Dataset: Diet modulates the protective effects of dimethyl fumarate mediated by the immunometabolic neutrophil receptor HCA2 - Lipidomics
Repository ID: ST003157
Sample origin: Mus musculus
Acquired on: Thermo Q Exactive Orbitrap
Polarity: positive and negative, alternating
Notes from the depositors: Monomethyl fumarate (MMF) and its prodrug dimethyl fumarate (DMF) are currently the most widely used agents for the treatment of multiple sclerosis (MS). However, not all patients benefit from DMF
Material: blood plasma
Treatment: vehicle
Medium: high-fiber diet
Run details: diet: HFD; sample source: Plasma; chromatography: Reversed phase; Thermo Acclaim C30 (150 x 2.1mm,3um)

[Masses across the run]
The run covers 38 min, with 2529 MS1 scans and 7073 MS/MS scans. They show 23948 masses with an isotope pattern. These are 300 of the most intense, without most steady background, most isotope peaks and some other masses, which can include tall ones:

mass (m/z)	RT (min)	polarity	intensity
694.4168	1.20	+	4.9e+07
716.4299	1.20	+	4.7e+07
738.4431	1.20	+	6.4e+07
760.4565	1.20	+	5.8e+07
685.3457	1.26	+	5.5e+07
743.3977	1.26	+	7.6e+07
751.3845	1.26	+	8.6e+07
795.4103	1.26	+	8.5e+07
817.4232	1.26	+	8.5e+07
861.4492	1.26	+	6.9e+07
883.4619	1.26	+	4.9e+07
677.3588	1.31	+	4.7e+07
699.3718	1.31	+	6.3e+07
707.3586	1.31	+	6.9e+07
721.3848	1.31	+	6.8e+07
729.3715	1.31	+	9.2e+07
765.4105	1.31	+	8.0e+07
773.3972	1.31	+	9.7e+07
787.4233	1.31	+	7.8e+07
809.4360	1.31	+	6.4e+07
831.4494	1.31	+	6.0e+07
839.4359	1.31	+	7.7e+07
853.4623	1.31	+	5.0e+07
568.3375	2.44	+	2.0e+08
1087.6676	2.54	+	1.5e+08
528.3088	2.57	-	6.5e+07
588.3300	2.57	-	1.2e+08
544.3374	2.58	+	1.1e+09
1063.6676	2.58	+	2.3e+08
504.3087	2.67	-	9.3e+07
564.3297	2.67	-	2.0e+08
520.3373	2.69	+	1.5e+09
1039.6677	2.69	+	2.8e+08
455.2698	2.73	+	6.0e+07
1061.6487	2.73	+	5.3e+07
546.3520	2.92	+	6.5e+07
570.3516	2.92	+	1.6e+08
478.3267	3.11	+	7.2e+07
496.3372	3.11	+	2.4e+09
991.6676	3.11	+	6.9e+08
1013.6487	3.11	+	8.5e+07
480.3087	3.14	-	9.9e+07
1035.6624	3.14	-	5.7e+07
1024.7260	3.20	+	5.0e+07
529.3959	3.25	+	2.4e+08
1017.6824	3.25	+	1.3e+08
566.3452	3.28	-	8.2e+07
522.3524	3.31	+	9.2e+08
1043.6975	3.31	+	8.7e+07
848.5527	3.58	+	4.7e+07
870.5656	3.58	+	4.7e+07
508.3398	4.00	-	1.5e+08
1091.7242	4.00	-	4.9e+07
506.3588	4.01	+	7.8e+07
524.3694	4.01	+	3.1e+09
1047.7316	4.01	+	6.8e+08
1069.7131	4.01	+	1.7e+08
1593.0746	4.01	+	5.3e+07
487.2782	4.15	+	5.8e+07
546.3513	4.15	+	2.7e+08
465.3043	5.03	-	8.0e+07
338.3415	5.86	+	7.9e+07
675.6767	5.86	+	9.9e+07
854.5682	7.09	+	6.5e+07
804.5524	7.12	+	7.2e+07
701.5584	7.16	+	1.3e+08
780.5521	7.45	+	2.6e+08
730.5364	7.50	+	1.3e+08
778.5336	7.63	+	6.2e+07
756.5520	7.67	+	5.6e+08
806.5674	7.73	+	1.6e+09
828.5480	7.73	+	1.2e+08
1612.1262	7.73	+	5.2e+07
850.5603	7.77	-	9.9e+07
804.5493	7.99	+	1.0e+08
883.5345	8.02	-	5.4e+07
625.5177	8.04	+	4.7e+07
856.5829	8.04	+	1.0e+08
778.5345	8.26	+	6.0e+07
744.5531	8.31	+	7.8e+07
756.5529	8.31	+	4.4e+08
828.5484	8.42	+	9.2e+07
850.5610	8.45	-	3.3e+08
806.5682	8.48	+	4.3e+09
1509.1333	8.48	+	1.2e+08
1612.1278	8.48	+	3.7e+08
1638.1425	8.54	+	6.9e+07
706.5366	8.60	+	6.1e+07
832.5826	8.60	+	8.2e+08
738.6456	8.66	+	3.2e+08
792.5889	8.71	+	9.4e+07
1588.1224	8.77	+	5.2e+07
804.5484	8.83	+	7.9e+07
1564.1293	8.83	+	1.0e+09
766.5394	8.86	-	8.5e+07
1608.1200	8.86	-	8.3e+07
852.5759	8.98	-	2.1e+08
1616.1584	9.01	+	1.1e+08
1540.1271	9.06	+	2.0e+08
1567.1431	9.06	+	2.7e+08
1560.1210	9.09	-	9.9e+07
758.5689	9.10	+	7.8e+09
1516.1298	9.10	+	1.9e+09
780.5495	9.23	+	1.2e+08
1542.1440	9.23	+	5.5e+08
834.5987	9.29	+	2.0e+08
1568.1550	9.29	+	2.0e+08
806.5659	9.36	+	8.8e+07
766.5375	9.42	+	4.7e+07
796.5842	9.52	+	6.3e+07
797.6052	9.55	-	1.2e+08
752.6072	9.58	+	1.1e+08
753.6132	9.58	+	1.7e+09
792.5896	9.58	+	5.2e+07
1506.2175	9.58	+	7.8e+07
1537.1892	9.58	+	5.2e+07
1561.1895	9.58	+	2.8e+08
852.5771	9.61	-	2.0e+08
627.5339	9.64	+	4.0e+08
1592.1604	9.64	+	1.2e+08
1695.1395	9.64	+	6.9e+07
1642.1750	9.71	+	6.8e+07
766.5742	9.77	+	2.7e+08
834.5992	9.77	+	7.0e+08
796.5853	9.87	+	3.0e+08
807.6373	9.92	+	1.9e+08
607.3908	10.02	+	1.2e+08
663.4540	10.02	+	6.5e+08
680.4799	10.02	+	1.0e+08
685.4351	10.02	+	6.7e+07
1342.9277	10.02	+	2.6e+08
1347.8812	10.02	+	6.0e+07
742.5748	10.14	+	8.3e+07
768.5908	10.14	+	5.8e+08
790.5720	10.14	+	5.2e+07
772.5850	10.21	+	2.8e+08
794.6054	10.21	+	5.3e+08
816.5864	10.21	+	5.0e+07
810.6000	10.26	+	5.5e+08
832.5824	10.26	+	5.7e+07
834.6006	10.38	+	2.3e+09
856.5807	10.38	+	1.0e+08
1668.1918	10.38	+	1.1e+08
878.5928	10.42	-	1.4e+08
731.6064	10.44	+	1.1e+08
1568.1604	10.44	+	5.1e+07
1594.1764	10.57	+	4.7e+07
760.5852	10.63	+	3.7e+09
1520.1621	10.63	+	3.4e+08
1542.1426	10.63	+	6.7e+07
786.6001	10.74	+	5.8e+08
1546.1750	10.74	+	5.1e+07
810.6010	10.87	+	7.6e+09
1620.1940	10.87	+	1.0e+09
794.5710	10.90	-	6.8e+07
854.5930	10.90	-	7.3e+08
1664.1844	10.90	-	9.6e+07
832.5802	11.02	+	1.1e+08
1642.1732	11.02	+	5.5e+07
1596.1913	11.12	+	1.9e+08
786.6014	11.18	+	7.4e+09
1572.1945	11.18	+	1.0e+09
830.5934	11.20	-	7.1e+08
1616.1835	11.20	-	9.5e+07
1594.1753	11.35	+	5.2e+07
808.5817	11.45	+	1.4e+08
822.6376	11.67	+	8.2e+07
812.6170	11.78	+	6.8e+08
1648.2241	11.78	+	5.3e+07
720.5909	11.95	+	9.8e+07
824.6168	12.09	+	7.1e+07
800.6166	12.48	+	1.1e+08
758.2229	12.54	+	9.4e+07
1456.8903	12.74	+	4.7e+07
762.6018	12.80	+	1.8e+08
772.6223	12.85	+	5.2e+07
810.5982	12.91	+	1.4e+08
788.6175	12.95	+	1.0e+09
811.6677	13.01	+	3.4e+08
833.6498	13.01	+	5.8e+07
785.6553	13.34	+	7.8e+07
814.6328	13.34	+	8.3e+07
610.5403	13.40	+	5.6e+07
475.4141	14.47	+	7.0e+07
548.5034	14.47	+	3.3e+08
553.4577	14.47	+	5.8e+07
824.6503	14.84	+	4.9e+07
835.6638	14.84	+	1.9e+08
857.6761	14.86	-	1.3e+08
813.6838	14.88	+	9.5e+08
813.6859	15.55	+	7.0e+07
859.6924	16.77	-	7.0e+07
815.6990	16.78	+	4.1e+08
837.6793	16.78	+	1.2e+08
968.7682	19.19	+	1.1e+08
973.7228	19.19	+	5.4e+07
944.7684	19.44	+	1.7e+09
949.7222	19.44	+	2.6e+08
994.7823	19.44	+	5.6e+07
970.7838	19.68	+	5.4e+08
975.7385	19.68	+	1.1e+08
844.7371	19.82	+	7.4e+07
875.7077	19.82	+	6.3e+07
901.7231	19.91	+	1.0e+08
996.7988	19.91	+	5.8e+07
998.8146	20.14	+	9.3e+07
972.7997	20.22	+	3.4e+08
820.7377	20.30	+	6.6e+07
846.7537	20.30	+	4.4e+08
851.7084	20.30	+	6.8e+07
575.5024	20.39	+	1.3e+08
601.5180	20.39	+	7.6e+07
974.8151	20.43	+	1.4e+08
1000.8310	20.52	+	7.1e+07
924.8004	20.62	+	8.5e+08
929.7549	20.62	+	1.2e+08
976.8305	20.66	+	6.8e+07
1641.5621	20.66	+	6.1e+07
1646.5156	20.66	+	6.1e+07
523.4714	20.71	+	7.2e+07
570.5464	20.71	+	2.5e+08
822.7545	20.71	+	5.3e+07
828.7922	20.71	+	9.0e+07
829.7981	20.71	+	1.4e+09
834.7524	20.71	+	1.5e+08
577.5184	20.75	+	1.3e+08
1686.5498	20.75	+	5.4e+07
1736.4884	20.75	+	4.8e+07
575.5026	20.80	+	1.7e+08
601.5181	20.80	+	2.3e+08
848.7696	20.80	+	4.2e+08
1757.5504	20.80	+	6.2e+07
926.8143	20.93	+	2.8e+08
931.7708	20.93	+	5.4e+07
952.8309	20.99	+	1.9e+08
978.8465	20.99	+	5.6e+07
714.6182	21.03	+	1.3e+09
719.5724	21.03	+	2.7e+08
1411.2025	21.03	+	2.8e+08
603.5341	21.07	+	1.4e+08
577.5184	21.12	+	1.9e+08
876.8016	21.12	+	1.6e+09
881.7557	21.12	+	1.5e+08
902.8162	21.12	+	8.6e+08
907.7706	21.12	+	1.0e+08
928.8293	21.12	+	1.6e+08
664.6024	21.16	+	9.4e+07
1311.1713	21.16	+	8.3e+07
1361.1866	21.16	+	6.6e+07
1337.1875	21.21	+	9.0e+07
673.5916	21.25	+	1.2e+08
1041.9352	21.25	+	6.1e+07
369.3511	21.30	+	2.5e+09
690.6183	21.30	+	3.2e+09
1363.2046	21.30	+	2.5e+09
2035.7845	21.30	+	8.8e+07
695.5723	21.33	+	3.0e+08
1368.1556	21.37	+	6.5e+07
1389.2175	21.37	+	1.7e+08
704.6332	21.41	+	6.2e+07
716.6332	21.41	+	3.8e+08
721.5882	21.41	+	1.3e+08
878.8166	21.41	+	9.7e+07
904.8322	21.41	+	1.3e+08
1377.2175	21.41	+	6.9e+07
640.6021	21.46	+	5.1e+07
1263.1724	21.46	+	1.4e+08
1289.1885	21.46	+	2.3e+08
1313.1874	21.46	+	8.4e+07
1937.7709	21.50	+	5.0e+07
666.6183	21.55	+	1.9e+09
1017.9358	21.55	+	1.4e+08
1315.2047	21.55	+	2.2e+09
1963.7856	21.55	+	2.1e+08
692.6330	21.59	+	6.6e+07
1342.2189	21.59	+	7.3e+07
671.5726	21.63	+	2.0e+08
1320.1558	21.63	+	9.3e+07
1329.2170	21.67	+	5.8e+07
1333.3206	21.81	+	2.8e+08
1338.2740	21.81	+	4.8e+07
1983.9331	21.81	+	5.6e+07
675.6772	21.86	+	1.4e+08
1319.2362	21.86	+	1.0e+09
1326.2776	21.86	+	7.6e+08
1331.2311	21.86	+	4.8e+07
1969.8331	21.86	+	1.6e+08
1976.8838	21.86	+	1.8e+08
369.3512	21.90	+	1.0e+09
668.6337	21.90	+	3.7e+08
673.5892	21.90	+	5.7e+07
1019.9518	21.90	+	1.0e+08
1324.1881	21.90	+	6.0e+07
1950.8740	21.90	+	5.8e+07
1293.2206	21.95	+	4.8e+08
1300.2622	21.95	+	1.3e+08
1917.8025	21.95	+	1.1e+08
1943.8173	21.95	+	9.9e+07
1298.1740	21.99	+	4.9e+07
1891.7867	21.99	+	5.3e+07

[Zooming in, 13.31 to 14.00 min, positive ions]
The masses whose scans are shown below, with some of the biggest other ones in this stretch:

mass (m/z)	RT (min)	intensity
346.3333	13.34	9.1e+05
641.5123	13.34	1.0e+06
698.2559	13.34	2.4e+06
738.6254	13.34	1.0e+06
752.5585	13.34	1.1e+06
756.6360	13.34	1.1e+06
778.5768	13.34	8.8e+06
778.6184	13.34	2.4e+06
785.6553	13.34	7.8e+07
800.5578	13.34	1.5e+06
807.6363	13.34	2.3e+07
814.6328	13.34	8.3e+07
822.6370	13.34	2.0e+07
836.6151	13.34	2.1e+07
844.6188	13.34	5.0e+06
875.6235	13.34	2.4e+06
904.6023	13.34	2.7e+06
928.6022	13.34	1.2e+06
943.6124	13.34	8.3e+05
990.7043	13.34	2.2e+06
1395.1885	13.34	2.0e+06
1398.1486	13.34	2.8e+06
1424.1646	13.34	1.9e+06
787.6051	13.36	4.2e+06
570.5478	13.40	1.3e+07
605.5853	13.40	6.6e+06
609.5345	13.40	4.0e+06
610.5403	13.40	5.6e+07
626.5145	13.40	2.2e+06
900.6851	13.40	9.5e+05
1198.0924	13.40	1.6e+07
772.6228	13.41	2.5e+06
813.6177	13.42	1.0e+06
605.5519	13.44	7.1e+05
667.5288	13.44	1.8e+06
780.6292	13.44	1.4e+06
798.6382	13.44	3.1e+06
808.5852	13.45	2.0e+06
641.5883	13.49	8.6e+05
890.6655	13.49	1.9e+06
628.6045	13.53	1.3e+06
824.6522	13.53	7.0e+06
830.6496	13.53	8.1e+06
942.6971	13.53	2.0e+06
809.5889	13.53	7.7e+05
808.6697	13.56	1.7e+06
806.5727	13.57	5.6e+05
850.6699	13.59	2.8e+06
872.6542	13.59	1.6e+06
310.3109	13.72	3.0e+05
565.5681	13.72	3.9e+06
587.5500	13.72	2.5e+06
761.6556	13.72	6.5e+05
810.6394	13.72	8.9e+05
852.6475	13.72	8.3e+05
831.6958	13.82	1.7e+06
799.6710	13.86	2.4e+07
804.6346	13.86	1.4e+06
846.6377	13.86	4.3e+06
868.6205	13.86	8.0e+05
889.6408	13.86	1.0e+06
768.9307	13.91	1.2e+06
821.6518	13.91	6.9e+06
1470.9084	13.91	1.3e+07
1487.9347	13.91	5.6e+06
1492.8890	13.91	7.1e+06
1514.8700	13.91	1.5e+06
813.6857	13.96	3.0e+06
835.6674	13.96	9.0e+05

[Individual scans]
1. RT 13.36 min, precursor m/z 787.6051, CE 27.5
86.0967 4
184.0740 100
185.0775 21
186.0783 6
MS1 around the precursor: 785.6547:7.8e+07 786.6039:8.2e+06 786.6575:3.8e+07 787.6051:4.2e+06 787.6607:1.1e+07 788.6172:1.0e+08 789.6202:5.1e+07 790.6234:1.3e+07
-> Composition C44H85NO8P+; not identified further. What was isolated is the M+1 isotope of that ion. The spectrum may be mixed.

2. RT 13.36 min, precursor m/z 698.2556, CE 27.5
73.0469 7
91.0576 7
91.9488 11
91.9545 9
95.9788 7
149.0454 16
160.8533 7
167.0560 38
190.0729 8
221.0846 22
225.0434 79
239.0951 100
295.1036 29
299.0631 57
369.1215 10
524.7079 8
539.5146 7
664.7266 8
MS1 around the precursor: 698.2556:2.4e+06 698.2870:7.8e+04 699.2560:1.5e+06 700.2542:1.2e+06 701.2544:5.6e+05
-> Likely siloxane background ion.

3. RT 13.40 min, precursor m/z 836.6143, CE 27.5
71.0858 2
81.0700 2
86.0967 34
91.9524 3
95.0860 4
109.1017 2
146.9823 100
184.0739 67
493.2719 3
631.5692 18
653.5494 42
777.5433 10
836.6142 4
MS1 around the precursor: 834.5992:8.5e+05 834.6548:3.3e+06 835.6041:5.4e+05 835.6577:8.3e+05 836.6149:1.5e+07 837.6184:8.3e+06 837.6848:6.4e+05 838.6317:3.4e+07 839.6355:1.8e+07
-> Ion C46H88NNaO8P+, likely [M+Na]+ of C46H88NO8P; structure open.

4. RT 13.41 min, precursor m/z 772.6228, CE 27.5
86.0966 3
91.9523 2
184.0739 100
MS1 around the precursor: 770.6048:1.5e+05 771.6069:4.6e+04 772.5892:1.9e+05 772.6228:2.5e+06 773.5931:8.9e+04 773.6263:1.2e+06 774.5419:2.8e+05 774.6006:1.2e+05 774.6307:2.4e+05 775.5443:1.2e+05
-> Ion C44H87NO7P+, likely [M+H]+ of C44H86NO7P; structure open.

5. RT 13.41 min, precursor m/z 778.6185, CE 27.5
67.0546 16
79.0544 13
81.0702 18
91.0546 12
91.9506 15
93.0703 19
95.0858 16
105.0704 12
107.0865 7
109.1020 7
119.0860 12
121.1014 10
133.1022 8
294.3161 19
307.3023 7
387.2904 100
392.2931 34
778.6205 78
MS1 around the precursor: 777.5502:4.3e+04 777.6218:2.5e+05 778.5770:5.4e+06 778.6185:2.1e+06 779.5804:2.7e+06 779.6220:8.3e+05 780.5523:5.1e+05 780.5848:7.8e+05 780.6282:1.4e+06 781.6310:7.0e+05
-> Likely the lipid PC 35:0 (C43H86NO8P, [M+H]+). What was isolated is the M+2 isotope of that ion. The spectrum may be mixed.

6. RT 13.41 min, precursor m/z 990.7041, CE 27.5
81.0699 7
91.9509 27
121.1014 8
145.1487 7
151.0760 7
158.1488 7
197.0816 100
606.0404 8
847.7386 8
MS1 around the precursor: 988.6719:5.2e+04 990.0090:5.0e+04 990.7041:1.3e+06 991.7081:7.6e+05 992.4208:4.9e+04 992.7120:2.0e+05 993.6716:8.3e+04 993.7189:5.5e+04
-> Low-mass fragments fit 121.1014 C9H13+, 81.0699 C6H9+.

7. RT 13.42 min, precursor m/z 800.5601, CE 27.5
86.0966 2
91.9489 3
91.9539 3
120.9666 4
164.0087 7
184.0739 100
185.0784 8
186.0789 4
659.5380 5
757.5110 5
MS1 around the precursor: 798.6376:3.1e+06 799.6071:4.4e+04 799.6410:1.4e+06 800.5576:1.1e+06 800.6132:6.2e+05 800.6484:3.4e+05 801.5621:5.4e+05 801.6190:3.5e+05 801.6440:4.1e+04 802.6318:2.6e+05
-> A weak lead: PC 34:0, C42H84NO8P, [M+K]+. This ion alone may not settle the call.

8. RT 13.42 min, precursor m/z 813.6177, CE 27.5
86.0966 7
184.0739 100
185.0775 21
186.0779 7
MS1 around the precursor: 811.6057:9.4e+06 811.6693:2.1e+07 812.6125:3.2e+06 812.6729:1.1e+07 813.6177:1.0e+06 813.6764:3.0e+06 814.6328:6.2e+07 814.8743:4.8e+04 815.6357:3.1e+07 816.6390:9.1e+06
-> [M+H]+ of PC 38:3, C46H86NO8P. What was isolated is the M+1 isotope of that ion. The spectrum may be mixed.

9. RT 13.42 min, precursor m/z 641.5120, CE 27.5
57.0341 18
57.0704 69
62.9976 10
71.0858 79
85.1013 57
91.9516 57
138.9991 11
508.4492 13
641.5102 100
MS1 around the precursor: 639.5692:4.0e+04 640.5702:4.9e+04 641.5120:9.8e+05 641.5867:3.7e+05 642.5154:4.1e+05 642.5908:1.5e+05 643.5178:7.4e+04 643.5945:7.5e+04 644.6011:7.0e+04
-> Formula candidates: C41H69O5+ 0.26. Low-mass fragments fit 85.1013 C6H13+, 71.0858 C5H11+, 57.0704 C4H9+, 57.0341 C3H5O+.

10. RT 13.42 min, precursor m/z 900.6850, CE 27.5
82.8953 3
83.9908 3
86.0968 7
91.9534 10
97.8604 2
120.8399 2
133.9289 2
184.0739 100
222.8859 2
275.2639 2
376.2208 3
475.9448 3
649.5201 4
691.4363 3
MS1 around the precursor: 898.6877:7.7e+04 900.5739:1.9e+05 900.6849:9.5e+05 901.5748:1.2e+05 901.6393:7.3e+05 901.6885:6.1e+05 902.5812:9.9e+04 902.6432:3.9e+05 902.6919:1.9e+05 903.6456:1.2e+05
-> Ion C54H95NO7P+, likely [M+H]+ of C54H94NO7P; structure open.

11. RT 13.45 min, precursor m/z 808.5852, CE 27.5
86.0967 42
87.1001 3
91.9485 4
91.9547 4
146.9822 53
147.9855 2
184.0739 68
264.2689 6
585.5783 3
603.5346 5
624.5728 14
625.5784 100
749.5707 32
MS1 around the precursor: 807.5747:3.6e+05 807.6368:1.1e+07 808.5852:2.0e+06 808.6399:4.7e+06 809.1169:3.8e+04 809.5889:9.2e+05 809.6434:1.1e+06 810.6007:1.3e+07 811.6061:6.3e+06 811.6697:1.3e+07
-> Likely the lipid PC 38:5 (C46H82NO8P, [M+H]+). The spectrum may be mixed.

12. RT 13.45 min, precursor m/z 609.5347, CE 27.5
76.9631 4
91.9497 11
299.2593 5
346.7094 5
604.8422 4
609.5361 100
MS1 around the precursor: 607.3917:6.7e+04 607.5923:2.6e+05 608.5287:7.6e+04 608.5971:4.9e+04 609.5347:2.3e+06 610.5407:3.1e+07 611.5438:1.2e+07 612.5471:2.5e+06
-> Likely inorganic or metal-containing ion.

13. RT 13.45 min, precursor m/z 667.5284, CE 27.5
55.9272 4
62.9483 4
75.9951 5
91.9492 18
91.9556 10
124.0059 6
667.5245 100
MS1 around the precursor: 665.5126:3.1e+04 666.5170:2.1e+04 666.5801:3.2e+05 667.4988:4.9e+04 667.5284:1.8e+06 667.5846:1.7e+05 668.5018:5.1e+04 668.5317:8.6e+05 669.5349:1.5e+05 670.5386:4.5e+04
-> Likely inorganic or metal-containing ion.

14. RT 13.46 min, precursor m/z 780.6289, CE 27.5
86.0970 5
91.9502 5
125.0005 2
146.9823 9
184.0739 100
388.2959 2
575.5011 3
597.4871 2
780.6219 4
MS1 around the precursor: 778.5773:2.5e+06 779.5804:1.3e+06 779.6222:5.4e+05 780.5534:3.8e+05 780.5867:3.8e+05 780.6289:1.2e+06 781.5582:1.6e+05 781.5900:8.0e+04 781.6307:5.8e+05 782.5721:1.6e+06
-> Ion formula probably C46H87NO6P+. This ion alone may not settle the call.

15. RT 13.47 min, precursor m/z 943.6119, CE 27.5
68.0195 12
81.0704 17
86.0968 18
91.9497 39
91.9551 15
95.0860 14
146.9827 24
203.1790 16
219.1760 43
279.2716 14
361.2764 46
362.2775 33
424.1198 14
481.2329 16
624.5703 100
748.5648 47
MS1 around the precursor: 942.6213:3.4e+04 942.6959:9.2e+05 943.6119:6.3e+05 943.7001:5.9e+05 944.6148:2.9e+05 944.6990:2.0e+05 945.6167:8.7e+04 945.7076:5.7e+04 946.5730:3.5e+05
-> Low-mass fragments fit 95.0860 C7H11+, 86.0968 C5H12N+, 81.0704 C6H9+.

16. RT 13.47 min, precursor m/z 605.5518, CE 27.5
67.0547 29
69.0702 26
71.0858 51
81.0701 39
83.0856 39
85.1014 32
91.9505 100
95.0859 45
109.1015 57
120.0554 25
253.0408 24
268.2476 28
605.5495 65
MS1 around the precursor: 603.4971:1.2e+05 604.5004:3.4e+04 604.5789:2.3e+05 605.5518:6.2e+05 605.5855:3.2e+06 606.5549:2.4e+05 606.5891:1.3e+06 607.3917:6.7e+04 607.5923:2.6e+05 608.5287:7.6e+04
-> Ion formula probably C39H73O4+. A better scan would help confirm this. The spectrum may be mixed.

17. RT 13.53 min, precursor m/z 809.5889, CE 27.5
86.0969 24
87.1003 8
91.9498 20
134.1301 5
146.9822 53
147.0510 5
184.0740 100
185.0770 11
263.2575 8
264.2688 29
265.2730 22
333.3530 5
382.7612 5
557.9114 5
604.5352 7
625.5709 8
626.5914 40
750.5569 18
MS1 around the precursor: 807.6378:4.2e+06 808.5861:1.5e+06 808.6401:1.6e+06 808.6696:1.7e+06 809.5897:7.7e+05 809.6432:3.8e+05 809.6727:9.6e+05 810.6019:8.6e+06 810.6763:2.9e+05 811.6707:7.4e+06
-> Likely the lipid PC 38:5 (C46H82NO8P, [M+H]+). What was isolated is the M+1 isotope of that ion. The spectrum may be mixed.

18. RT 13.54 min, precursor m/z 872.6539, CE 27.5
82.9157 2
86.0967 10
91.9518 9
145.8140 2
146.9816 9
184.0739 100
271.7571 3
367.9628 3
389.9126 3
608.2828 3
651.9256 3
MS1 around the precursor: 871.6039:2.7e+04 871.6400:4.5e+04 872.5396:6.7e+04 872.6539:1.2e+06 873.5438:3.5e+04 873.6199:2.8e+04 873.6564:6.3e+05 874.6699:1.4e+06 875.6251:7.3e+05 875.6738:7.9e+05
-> Likely the lipid PC O-44:8 (C52H90NO7P, [M+H]+). A better scan would help confirm this.

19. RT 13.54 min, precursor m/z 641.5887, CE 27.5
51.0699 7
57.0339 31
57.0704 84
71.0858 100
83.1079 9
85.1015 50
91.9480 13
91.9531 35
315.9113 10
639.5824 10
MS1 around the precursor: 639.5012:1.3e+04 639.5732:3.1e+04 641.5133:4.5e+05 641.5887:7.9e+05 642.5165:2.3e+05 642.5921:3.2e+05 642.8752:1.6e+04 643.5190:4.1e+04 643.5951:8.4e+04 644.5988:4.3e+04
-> Formula candidates: C43H77O3+ 0.41. Low-mass fragments fit 85.1015 C6H13+, 71.0858 C5H11+, 57.0704 C4H9+, 57.0339 C3H5O+.

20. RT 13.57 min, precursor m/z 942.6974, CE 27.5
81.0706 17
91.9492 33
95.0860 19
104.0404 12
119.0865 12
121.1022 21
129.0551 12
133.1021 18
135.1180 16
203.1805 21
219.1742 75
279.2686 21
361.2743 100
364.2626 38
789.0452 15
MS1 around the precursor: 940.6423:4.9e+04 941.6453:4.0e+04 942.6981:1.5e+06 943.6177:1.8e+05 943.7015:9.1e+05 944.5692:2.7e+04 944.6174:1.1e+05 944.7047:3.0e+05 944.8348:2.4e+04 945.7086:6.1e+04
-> Low-mass fragments fit 135.1180 C10H15+, 133.1021 C10H13+, 121.1022 C9H13+, 95.0860 C7H11+, 81.0706 C6H9+.

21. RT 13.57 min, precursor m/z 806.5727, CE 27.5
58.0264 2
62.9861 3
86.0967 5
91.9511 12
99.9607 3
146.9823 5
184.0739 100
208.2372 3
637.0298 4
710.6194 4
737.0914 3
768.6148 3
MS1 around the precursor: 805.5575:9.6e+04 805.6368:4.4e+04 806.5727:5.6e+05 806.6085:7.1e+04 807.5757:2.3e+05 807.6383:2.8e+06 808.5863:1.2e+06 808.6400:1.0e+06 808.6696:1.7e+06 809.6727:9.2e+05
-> Likely the lipid PC 38:6 (C46H80NO8P, [M+H]+).

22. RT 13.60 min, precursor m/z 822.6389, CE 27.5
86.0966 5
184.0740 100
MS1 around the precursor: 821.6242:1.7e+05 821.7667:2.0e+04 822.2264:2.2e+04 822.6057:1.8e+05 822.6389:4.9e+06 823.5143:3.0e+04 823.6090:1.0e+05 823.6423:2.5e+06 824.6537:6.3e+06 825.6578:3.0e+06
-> Ion C48H89NO7P+, likely [M+H]+ of C48H88NO7P; structure open. Likely class: Glycerophospholipids.

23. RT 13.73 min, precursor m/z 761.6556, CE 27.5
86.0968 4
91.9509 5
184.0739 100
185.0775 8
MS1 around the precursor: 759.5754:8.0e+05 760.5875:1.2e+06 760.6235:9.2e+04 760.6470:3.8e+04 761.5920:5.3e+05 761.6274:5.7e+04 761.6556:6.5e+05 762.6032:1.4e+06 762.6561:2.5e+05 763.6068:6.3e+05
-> [M+H]+ of SM 38:0;O2, C43H89N2O6P (rule-based lipid annotation).

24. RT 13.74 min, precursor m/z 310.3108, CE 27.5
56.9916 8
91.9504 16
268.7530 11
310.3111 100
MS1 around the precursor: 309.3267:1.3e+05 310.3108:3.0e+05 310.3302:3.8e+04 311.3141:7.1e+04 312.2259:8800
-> Ion formula probably C20H40NO+. May be an in-source fragment.

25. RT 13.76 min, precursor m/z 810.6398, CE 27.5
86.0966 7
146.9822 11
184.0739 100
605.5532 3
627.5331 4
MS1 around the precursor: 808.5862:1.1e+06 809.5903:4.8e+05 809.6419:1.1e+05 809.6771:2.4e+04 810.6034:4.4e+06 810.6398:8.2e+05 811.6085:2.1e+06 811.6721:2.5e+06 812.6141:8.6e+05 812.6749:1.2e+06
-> Composition C47H89NO7P+; not identified further.

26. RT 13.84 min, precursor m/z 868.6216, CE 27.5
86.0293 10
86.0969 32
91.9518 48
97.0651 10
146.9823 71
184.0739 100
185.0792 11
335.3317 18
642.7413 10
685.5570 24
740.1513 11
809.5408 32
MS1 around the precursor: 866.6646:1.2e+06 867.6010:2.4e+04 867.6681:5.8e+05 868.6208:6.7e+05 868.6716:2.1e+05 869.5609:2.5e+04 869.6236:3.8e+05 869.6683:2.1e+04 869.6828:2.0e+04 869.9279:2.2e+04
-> Composition C50H88NNaO7P+; not identified further. This ion alone may not settle the call.

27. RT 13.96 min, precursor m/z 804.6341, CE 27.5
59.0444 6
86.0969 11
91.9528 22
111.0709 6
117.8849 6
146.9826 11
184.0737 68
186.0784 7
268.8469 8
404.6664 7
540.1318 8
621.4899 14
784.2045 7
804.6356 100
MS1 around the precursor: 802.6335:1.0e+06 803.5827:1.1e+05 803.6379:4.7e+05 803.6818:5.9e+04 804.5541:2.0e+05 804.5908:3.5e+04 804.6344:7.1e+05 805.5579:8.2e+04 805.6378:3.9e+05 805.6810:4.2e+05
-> Likely the lipid PC 37:1 (C45H88NO8P, [M+H]+). What was isolated is the M+2 isotope of that ion.

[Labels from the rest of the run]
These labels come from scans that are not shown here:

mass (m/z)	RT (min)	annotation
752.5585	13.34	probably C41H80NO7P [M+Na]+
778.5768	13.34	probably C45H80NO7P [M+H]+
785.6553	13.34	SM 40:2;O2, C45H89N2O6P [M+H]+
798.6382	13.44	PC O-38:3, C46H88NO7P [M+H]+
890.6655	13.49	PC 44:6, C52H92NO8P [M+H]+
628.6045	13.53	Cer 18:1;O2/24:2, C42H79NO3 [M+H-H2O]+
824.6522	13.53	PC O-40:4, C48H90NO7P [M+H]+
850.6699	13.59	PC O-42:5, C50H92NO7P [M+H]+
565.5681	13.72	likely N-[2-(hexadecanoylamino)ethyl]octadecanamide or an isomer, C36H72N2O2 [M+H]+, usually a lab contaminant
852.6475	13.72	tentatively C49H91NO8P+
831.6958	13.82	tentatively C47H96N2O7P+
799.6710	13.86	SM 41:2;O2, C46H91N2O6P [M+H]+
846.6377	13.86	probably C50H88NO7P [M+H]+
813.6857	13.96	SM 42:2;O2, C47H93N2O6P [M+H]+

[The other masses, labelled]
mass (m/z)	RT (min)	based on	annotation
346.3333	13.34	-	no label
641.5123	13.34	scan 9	no label
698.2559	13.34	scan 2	probably a siloxane background ion
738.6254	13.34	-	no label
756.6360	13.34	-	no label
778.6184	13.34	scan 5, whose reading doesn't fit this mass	no label
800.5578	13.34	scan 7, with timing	tentatively PC 34:0, C42H84NO8P [M+K]+, though it may just be [M+Na]+ of the molecule that gives 778.5768 (C45H80NO7P)
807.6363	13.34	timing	probably [M+Na]+ of the molecule that gives 785.6553 (SM 40:2;O2)
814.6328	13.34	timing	probably [M+H]+ of the molecule that gives 836.6151 (C46H88NO8P)
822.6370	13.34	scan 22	probably C48H88NO7P [M+H]+
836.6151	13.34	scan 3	probably C46H88NO8P [M+Na]+
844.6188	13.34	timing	probably [M+Na]+ of the molecule that gives 822.6370 (C48H88NO7P)
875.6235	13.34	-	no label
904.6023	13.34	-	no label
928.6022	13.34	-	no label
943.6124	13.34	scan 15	no label
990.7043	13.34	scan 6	no label
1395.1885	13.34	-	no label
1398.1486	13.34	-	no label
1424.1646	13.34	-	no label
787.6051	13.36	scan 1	perhaps an isotope peak of C44H85NO8P+
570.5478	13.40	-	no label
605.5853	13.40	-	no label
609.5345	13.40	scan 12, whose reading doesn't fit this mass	no label
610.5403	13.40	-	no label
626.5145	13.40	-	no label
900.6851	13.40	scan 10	probably C54H94NO7P [M+H]+
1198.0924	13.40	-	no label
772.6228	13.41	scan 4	probably C44H86NO7P [M+H]+
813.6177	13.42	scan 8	perhaps an isotope peak of C46H87NO8P+
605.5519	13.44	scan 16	tentatively C39H73O4+ (the spectrum may be mixed)
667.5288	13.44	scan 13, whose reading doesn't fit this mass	no label
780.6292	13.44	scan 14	tentatively C46H87NO6P+
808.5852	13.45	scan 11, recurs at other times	likely PC 38:5, C46H82NO8P [M+H]+ (the spectrum may be mixed) (perhaps background, or a peak's tail)
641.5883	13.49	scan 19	no label
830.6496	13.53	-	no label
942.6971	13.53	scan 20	no label
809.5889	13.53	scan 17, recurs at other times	perhaps an isotope peak of C46H83NO8P+ (perhaps background, or a peak's tail)
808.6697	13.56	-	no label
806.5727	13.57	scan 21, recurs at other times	likely PC 38:6, C46H80NO8P [M+H]+ (perhaps background, or a peak's tail)
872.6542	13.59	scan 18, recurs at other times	likely PC O-44:8, C52H90NO7P [M+H]+ (perhaps background, or a peak's tail)
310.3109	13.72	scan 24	tentatively C20H40NO+
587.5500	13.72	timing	probably [M+Na]+ of the molecule that gives 565.5681 (likely N-[2-(hexadecanoylamino)ethyl]octadecanamide or an isomer), usually a lab contaminant
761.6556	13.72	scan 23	SM 38:0;O2, C43H89N2O6P [M+H]+
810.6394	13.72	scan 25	C47H89NO7P+
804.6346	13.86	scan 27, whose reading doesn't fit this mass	no label
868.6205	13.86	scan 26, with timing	probably [M+Na]+ of the molecule that gives 846.6377 (C50H88NO7P)
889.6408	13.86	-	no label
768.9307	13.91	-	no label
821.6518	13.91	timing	probably [M+Na]+ of the molecule that gives 799.6710 (SM 41:2;O2)
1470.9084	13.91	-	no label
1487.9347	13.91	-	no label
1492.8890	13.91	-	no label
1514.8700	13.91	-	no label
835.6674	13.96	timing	probably [M+Na]+ of the molecule that gives 813.6857 (SM 42:2;O2)

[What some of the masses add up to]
- At 13.34 min, 2 masses probably come from one molecule, SM 40:2;O2 (C45H89N2O6P): 785.6553 [M+H]+ and 807.6363 [M+Na]+.
- At 13.34 min, 2 masses probably come from one molecule, C46H88NO8P: 836.6151 [M+Na]+ and 814.6328 [M+H]+.
- At 13.34 min, 2 masses probably come from one molecule, C48H88NO7P: 822.6370 [M+H]+ and 844.6188 [M+Na]+.
- At 13.72 min, 2 masses probably come from one molecule, likely N-[2-(hexadecanoylamino)ethyl]octadecanamide or an isomer (C36H72N2O2), usually a lab contaminant: 565.5681 [M+H]+ and 587.5500 [M+Na]+.
- At 13.86 min, 2 masses probably come from one molecule, SM 41:2;O2 (C46H91N2O6P): 799.6710 [M+H]+ and 821.6518 [M+Na]+.
- At 13.86 min, 2 masses probably come from one molecule, C50H88NO7P: 846.6377 [M+H]+ and 868.6205 [M+Na]+.
- At 13.96 min, 2 masses probably come from one molecule, SM 42:2;O2 (C47H93N2O6P): 813.6857 [M+H]+ and 835.6674 [M+Na]+.